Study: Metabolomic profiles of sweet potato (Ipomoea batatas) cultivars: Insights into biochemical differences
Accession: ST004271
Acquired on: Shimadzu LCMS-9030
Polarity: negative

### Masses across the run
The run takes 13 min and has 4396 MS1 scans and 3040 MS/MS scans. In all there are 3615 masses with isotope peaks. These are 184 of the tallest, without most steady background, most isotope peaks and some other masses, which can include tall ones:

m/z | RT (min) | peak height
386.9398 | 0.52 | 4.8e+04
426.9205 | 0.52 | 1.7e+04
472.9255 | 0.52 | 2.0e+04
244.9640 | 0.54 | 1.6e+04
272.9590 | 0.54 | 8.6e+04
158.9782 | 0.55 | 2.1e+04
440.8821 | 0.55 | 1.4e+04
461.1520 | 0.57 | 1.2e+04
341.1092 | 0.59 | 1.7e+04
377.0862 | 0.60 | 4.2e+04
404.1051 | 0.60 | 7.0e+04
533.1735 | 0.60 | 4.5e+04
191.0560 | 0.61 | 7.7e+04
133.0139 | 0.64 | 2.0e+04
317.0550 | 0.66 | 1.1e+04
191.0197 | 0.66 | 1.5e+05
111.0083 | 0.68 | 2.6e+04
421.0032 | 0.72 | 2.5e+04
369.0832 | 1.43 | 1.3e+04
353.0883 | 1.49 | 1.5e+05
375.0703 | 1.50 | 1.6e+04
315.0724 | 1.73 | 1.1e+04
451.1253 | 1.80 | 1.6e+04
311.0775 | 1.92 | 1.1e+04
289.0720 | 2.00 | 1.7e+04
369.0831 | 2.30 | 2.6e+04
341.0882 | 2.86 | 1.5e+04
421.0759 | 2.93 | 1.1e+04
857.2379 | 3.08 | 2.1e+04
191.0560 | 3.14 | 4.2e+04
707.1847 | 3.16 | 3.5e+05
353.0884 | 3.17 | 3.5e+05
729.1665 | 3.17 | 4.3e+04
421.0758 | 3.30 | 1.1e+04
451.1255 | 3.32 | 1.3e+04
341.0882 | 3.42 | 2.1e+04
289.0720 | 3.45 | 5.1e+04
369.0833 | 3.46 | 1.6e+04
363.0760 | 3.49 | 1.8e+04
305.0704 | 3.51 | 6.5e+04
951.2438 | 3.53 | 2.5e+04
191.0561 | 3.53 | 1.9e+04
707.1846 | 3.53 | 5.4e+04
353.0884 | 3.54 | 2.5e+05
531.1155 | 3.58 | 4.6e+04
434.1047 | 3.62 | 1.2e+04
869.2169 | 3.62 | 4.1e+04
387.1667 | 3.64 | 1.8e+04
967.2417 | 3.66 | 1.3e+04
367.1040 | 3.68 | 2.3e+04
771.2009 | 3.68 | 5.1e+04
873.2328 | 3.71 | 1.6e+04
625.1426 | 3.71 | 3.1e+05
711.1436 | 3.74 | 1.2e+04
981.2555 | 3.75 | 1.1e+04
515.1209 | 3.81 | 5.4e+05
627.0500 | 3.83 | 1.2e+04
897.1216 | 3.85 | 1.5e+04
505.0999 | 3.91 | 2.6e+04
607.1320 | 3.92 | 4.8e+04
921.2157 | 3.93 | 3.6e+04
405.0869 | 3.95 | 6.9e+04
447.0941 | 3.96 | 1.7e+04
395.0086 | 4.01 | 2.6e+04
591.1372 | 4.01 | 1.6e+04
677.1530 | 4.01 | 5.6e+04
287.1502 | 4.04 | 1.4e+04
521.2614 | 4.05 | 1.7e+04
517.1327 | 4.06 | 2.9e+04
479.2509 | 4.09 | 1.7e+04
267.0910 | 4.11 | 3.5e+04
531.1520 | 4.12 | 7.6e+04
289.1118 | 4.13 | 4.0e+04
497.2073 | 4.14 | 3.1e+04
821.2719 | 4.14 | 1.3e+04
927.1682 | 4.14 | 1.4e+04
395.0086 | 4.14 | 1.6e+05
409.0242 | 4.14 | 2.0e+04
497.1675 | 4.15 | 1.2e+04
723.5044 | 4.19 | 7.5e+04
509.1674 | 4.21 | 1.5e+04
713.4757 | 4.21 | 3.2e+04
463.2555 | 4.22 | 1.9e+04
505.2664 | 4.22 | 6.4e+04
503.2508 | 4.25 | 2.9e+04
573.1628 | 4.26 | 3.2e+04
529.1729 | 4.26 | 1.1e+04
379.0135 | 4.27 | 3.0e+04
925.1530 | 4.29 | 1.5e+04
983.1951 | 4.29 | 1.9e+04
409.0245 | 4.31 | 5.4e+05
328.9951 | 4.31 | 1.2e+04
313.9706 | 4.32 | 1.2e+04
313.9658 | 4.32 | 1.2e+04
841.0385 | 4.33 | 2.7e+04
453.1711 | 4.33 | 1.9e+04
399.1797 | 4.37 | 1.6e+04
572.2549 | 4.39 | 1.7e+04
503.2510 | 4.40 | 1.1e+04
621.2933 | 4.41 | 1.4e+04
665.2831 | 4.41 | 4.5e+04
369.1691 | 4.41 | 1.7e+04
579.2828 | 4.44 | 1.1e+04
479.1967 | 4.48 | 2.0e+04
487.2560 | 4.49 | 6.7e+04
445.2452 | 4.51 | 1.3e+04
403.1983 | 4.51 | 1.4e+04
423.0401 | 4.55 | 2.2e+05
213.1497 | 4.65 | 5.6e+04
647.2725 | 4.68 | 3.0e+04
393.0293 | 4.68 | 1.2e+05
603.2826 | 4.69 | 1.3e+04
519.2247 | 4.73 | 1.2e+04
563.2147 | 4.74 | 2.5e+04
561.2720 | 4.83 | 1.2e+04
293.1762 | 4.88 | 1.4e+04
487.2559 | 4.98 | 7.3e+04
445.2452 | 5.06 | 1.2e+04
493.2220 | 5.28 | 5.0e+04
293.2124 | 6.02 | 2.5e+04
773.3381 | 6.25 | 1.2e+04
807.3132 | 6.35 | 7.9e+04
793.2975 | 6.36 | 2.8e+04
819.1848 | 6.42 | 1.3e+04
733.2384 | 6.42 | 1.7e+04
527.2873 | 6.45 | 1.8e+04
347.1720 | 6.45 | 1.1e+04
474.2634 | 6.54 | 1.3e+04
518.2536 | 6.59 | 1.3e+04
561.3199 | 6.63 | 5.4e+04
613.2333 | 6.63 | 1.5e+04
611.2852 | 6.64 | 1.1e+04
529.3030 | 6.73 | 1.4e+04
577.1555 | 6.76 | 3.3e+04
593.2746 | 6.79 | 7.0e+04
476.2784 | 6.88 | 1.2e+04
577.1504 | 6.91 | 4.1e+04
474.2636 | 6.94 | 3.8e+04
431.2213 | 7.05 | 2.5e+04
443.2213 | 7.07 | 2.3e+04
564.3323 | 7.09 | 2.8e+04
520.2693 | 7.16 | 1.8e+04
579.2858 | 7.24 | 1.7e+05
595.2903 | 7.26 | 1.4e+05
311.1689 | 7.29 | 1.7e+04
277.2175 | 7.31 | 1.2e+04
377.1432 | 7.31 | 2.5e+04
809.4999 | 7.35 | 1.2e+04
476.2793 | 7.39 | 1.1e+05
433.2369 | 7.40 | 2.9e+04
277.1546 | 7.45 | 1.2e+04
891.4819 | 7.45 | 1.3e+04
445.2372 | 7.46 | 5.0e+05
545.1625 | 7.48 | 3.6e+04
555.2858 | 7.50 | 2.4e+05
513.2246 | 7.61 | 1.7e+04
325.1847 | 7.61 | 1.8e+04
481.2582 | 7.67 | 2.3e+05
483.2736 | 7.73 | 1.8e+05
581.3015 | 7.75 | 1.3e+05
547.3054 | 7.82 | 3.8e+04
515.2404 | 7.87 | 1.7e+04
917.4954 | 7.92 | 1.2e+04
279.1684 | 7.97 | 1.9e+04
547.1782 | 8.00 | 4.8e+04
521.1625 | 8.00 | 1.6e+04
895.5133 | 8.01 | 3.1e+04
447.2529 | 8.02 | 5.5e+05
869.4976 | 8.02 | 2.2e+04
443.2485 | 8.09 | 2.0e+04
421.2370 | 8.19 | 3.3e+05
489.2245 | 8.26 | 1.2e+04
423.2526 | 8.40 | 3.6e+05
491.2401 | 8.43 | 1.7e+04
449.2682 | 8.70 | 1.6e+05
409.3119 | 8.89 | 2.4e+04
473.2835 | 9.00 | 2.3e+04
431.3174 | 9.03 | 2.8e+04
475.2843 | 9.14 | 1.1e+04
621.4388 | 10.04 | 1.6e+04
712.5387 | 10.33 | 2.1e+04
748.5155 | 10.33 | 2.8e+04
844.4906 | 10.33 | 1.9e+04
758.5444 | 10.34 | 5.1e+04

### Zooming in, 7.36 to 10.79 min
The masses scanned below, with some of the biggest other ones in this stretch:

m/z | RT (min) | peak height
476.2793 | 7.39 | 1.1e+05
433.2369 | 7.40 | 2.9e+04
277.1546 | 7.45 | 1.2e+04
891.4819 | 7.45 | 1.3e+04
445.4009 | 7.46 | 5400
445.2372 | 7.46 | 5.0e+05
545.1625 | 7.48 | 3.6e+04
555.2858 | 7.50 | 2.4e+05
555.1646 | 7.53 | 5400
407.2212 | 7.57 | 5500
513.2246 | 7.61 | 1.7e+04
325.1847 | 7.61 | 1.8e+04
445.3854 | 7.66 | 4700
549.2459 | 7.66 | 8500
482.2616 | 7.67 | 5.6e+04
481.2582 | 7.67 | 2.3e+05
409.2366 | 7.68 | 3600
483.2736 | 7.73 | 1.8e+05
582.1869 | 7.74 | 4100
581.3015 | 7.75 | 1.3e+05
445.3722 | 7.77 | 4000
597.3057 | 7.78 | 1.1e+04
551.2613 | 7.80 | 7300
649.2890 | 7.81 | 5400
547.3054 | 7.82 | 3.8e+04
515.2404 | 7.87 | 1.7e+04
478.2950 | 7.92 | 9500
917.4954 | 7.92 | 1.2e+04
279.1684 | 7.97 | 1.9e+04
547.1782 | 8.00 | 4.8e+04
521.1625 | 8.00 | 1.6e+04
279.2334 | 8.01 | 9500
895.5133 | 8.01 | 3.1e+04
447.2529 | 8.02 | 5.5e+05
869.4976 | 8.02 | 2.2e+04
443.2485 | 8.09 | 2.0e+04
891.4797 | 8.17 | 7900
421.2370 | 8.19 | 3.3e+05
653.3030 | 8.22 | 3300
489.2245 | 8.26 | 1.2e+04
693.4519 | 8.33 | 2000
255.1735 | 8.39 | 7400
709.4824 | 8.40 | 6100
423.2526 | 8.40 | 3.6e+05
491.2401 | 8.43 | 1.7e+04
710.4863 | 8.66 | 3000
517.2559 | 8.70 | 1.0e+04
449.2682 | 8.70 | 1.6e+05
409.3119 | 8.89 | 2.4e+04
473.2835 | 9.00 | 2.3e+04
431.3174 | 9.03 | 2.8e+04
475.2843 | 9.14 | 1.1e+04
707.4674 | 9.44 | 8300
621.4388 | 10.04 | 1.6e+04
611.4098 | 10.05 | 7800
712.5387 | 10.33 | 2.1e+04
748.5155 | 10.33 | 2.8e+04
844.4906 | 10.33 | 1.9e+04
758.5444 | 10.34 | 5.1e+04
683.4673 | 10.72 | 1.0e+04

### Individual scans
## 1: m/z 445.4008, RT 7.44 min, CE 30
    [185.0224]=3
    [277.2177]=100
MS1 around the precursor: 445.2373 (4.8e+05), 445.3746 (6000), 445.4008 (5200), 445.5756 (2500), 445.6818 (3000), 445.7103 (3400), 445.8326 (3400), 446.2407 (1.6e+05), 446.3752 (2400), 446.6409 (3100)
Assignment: Reads as multiply charged ion. Another ion of the same compound would help confirm this. Confidence 0.90. The spectrum may be mixed.

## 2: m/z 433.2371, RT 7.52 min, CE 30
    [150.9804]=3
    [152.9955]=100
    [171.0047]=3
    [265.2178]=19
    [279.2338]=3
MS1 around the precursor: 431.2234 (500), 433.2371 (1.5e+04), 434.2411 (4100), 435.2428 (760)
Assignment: Probably LPA 18:2, C21H39O7P, as [M-H]-. Confidence 0.83.
Fragment ions:
152.9955: C3H6O5P-
265.2178: C17H29O2- (C4H9O5P lost)

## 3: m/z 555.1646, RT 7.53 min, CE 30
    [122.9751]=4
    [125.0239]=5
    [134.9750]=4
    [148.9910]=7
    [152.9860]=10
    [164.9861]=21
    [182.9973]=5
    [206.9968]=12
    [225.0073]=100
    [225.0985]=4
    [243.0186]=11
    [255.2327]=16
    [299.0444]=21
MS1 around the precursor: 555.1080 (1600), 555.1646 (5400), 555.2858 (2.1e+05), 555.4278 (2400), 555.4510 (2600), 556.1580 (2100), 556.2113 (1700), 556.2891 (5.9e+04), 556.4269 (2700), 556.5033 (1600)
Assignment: Tentative formulas, best first: C24H31N2O11S-, score 0.09. The spectrum may be mixed.

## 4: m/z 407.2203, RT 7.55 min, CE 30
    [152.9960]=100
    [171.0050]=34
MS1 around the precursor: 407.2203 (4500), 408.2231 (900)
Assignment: Probably LPA 16:1, C19H37O7P, as [M-H]-. Confidence 0.83.
Fragment ions:
152.9960: C3H6O5P-

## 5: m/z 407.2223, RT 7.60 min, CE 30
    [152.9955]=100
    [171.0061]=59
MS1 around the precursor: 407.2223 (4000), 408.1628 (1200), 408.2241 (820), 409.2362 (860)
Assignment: Probably LPA 16:1, C19H37O7P, as [M-H]-. Confidence 0.83.
Fragment ions:
152.9955: C3H6O5P-
171.0061: C3H8O6P-

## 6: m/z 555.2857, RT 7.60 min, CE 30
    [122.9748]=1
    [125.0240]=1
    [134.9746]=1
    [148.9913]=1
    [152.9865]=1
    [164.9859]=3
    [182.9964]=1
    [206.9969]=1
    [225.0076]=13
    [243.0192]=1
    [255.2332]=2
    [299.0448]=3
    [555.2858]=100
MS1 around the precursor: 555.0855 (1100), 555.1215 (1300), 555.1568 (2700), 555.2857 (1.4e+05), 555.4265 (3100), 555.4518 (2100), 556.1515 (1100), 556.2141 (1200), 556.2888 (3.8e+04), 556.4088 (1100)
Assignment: Ion C25H47O11S-, likely [M-H]- of C25H48O11S; structure open. Confidence 0.99. Likely class: Glycerolipids.
Fragment ions:
122.9748: C2H3O4S-
125.0240: C6H5O3-
148.9913: C4H5O4S-
152.9865: C3H5O5S-
164.9859: C4H5O5S-
182.9964: C4H7O6S-
206.9969: C6H7O6S-
225.0076: C6H9O7S-
255.2332: C16H31O2-
299.0448: C9H15O9S-
555.2858: C25H47O11S- (precursor)

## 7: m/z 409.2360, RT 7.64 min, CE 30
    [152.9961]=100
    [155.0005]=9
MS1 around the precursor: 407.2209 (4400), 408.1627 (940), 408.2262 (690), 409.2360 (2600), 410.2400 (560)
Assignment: Tentatively the lipid LPA 16:0 (C19H39O7P, [M-H]-). A better scan would help confirm this. Confidence 0.67.
Fragment ions:
152.9961: C3H6O5P-

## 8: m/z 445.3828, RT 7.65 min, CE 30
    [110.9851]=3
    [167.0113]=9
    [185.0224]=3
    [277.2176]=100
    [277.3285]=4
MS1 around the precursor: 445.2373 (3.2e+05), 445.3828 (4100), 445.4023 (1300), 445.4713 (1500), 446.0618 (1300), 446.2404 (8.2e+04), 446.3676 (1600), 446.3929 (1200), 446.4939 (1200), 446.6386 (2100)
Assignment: Reads as multiply charged ion. Another ion of the same compound would help confirm this. Confidence 0.90. The spectrum may be mixed.

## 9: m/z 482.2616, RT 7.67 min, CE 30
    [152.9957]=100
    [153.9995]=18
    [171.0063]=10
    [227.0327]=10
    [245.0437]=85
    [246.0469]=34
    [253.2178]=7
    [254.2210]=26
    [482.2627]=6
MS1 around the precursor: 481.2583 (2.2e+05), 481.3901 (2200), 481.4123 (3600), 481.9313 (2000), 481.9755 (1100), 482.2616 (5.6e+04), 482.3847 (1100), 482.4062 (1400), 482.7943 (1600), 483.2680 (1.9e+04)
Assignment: Probably LPG 16:1, C22H43O9P, as [M-H]-. The selected precursor is its M+1 isotope peak. Confidence 0.74.

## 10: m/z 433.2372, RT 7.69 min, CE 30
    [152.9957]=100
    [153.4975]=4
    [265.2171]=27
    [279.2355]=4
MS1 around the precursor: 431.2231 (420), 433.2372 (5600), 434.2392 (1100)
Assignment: Probably LPA 18:2, C21H39O7P, as [M-H]-. Confidence 0.83.
Fragment ions:
152.9957: C3H6O5P-
265.2171: C17H29O2- (C4H9O5P lost)

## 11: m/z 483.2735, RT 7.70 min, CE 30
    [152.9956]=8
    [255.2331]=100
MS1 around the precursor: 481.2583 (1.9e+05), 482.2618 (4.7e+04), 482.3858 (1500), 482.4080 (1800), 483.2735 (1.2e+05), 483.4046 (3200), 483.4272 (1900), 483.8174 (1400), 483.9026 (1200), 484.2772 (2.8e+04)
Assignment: Probably LPG 16:0, C22H45O9P, as [M-H]-. Confidence 0.81.
Fragment ions:
152.9956: C3H6O5P-
255.2331: C16H31O2-

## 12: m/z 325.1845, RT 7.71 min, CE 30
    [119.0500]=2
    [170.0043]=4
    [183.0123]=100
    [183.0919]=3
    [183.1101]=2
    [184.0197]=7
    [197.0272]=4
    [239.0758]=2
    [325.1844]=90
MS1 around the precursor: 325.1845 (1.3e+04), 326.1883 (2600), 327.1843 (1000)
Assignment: Tentatively 4-dodecan-6-ylbenzenesulfonic acid, CCCCCCC(CCCCC)c1ccc(S(=O)(=O)O)cc1 or a related isomer (C18H30O3S, [M-H]-). Confidence 0.52. Likely class: Benzene and substituted derivatives.
Fragment ions:
183.0123: C8H7O3S- (C10H22 lost)
197.0272: C9H9O3S- (C9H20 lost)
325.1844: C18H29O3S- (precursor)

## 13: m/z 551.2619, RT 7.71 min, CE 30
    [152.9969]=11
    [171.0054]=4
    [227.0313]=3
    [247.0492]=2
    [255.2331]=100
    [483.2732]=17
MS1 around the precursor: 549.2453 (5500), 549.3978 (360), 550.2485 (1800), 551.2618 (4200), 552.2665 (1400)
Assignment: Probably LPG 16:0, C22H45O9P, as [M-H+HCOONa]-. Another ion of the same compound would help confirm this. Confidence 0.75.
Fragment ions:
255.2331: C16H31O2-
483.2732: C22H44O9P- (CHNaO2 lost)

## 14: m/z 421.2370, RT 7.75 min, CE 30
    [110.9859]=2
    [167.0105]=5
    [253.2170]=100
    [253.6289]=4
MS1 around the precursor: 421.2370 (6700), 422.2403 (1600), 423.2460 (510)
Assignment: Ion C20H38O7P-, likely [M-H]- of C20H39O7P; structure open. A better scan would help confirm this. Confidence 0.90.
Fragment ions:
167.0105: C4H8O5P-
253.2170: C16H29O2- (C4H9O5P lost)
Structure candidates for C20H39O7P [M-H]-, most likely first:
CCCCCCC=CCCCCCCCC(=O)OCC(O)COP(=O)(O)OC (in silico), p=0.16
CCCCCCC=CCCCCCCCC(=O)OC(CO)COP(=O)(O)OC (in silico), p=0.03
something else, p=0.81

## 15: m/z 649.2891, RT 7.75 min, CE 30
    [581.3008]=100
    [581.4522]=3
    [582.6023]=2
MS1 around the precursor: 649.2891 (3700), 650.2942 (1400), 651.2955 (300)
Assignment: Tentatively the lipid SQMG 18:1 (C27H50O11S, [M-H+HCOONa]-). Another ion of the same compound would help confirm this. Confidence 0.54.
Fragment ions:
581.3008: C27H49O11S- (CHNaO2 lost)

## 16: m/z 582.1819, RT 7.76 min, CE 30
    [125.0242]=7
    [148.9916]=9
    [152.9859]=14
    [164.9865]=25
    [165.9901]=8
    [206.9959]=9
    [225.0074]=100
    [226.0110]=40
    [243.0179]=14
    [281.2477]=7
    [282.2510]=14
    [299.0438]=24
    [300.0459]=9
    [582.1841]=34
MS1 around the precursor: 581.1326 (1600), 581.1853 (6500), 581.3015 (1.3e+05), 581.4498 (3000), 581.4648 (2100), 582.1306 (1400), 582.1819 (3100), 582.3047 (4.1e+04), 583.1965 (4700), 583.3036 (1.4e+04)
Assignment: By mass alone: 125.0242 C6H5O3-. Tentative formulas, best first: C30H32NO9S-, score 0.23. The spectrum may be mixed.

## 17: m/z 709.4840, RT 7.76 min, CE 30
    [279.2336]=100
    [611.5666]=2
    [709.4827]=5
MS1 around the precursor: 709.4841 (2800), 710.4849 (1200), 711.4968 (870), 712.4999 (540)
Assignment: Tentatively CCCCC=CCC=CCCCCCCCC(=O)OCC(COP(=O)(O)OCC)OC(=O)CCCCCCCC=CCC=CCCCCC or a related isomer (C40H71O8P, [M-H]-). A better scan would help confirm this. Confidence 0.52.
Fragment ions:
279.2336: C18H31O2-
709.4827: C40H70O8P- (precursor)

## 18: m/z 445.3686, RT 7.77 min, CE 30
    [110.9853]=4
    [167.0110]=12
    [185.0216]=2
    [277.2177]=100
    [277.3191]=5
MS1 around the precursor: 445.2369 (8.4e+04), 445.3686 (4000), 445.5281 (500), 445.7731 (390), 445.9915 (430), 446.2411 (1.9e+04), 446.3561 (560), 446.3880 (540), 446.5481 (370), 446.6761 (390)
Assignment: Tentative formulas, best first: C29H49O3-, score 0.86. If right, neutral C29H50O3, [M-H]-. The spectrum may be mixed.

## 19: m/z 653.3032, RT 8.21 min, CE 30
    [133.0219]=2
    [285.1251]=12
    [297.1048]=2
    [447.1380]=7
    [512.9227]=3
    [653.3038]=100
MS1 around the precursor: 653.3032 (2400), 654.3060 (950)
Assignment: Tentative formulas, best first: C40H46O6P-, score 0.13.

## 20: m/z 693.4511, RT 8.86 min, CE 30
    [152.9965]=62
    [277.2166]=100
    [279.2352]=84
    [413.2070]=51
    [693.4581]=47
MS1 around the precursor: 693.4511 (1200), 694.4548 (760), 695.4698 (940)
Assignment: The ion is C39H66O8P-. Confidence 0.97. Likely class: Glycerophospholipids. A better scan would help confirm this.
Fragment ions:
152.9965: C3H6O5P-
277.2166: C18H29O2-

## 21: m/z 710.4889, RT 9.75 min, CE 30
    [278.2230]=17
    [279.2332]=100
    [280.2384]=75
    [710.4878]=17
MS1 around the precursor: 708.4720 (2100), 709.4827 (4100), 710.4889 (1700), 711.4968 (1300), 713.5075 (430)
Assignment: Tentatively CCCC=CCC=CCCCCCCCC(=O)OCC(COP(=O)(O)OCC)OC(=O)CCCCCCCC=CCC=CCCCCCC or a related isomer (C40H71O8P, [M-H]-). Confidence 0.51. Likely class: Glycerophospholipids. The selected precursor is its M+1 isotope peak.

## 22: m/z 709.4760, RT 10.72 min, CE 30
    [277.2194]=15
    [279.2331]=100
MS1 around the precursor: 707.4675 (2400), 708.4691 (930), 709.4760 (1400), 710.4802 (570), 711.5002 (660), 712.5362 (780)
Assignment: Ion C40H68O8P-, likely [M-H]- of C40H69O8P; structure open. Confidence 0.90. Likely class: Glycerophospholipids. The selected precursor is its M+2 isotope peak.

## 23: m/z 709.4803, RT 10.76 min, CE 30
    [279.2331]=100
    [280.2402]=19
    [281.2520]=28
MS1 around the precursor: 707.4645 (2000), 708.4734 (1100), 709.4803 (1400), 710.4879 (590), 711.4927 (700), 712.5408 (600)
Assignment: Ion C40H70O8P-, likely [M-H]- of C40H71O8P; structure open. Confidence 1.00.
Fragment ions:
279.2331: C18H31O2-
Structure candidates for C40H71O8P [M-H]-, most likely first:
CCC=CCC=CCC=CCCCCCCCC(=O)OC(COC(=O)CCCCCCCC=CCCCCCCCC)COP(=O)(O)OC, p=0.25
CCC=CCC=CCC=CCCCCCCCCCC(=O)OC(COC(=O)CCCCCCCC=CCCCCCC)COP(=O)(O)OC, p=0.07
CCCCC=CCC=CCCCCCCCC(=O)OCC(COP(=O)(O)OCC)OC(=O)CCCCCCCC=CCC=CCCCCC, p=0.06
CCCC=CCC=CCCCCCCCC(=O)OCC(COP(=O)(O)OCCC)OC(=O)CCCCCCCC=CCC=CCCCCC, p=0.04
something else, p=0.58

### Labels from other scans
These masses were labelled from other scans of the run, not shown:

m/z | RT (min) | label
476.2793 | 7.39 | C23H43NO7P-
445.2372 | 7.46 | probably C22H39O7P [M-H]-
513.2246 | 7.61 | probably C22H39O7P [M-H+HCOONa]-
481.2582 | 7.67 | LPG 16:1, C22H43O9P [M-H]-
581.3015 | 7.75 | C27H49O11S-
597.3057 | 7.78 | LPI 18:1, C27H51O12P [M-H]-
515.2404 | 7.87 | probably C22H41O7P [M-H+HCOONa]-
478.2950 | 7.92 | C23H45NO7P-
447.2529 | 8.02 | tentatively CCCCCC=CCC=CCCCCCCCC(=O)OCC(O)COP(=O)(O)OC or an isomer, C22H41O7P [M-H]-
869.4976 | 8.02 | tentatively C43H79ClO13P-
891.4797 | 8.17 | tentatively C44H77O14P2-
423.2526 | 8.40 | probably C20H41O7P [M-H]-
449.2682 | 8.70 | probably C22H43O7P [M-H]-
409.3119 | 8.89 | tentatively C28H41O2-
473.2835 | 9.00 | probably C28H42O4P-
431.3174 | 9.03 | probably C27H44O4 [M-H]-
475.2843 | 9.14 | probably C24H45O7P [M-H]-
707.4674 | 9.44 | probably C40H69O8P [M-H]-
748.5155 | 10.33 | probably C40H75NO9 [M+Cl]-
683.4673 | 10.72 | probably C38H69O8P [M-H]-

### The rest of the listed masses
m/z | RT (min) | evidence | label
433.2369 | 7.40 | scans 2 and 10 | likely LPA 18:2, C21H39O7P [M-H]-
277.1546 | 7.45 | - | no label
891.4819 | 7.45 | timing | probably [2M-H]- of the molecule that gives 445.2372 (C22H39O7P)
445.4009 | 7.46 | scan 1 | probably a multiply charged ion
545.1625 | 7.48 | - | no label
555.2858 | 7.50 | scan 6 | probably C25H48O11S [M-H]-
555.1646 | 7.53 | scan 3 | no label
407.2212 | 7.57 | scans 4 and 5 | likely LPA 16:1, C19H37O7P [M-H]-
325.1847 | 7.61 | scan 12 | tentatively 4-dodecan-6-ylbenzenesulfonic acid or an isomer, C18H30O3S [M-H]-, usually a lab contaminant
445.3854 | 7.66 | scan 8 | probably a multiply charged ion
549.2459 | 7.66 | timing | probably [M-H+HCOONa]- of the molecule that gives 481.2582 (LPG 16:1)
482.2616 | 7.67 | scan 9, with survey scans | probably an isotope peak of 481.2582
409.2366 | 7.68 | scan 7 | tentatively LPA 16:0, C19H39O7P [M-H]-
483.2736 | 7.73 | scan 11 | likely LPG 16:0, C22H45O9P [M-H]-
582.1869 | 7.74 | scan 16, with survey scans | probably an isotope peak of 581.1842
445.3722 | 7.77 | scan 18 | no label
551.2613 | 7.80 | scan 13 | likely LPG 16:0, C22H45O9P [M-H+HCOONa]-
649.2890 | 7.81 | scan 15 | tentatively SQMG 18:1, C27H50O11S [M-H+HCOONa]-
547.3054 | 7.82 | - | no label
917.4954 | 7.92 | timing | probably [2M+Na-2H]- of the molecule that gives 515.2404 (C22H41O7P)
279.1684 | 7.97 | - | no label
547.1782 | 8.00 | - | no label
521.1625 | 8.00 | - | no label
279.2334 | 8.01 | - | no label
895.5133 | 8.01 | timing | probably [2M-H]- of the molecule that gives 447.2529 (tentatively CCCCCC=CCC=CCCCCCCCC(=O)OCC(O)COP(=O)(O)OC or an isomer)
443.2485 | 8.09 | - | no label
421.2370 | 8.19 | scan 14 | probably C20H39O7P [M-H]-
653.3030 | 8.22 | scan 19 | no label
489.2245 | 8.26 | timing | probably [M-H+HCOONa]- of the molecule that gives 421.2370 (C20H39O7P)
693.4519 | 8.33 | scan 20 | probably C39H66O8P-
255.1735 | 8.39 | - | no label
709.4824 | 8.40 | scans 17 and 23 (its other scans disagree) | tentatively CCCCC=CCC=CCCCCCCCC(=O)OCC(COP(=O)(O)OCC)OC(=O)CCCCCCCC=CCC=CCCCCC or an isomer, C40H71O8P [M-H]-
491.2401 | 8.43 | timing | probably [M-H+HCOONa]- of the molecule that gives 423.2526 (C20H41O7P)
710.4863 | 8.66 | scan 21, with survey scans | probably an isotope peak of 709.4824
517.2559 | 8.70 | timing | probably [M-H+HCOONa]- of the molecule that gives 449.2682 (C22H43O7P)
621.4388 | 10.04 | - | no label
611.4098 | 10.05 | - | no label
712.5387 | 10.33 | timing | probably [M-H]- of the molecule that gives 748.5155 (C40H75NO9)
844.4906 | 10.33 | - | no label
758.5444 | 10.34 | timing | probably [M+HCOO]- of the molecule that gives 748.5155 (C40H75NO9)

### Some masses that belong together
- At 7.46 min, 2 masses probably come from one molecule, C22H39O7P: 445.2372 [M-H]- and 891.4819 [2M-H]-.
- At 7.67 min, 2 masses probably come from one molecule, LPG 16:1 (C22H43O9P): 481.2582 [M-H]- and 549.2459 [M-H+HCOONa]-.
- At 7.87 min, 2 masses probably come from one molecule, C22H41O7P: 515.2404 [M-H+HCOONa]- and 917.4954 [2M+Na-2H]-.
- At 8.02 min, 2 masses probably come from one molecule, tentatively CCCCCC=CCC=CCCCCCCCC(=O)OCC(O)COP(=O)(O)OC or an isomer (C22H41O7P): 447.2529 [M-H]- and 895.5133 [2M-H]-.
- At 8.19 min, 2 masses probably come from one molecule, C20H39O7P: 421.2370 [M-H]- and 489.2245 [M-H+HCOONa]-.
- At 8.40 min, 2 masses probably come from one molecule, C20H41O7P: 423.2526 [M-H]- and 491.2401 [M-H+HCOONa]-.
- At 8.70 min, 2 masses probably come from one molecule, C22H43O7P: 449.2682 [M-H]- and 517.2559 [M-H+HCOONa]-.
- At 10.33 min, 3 masses probably come from one molecule, C40H75NO9: 748.5155 [M+Cl]-, 712.5387 [M-H]- and 758.5444 [M+HCOO]-.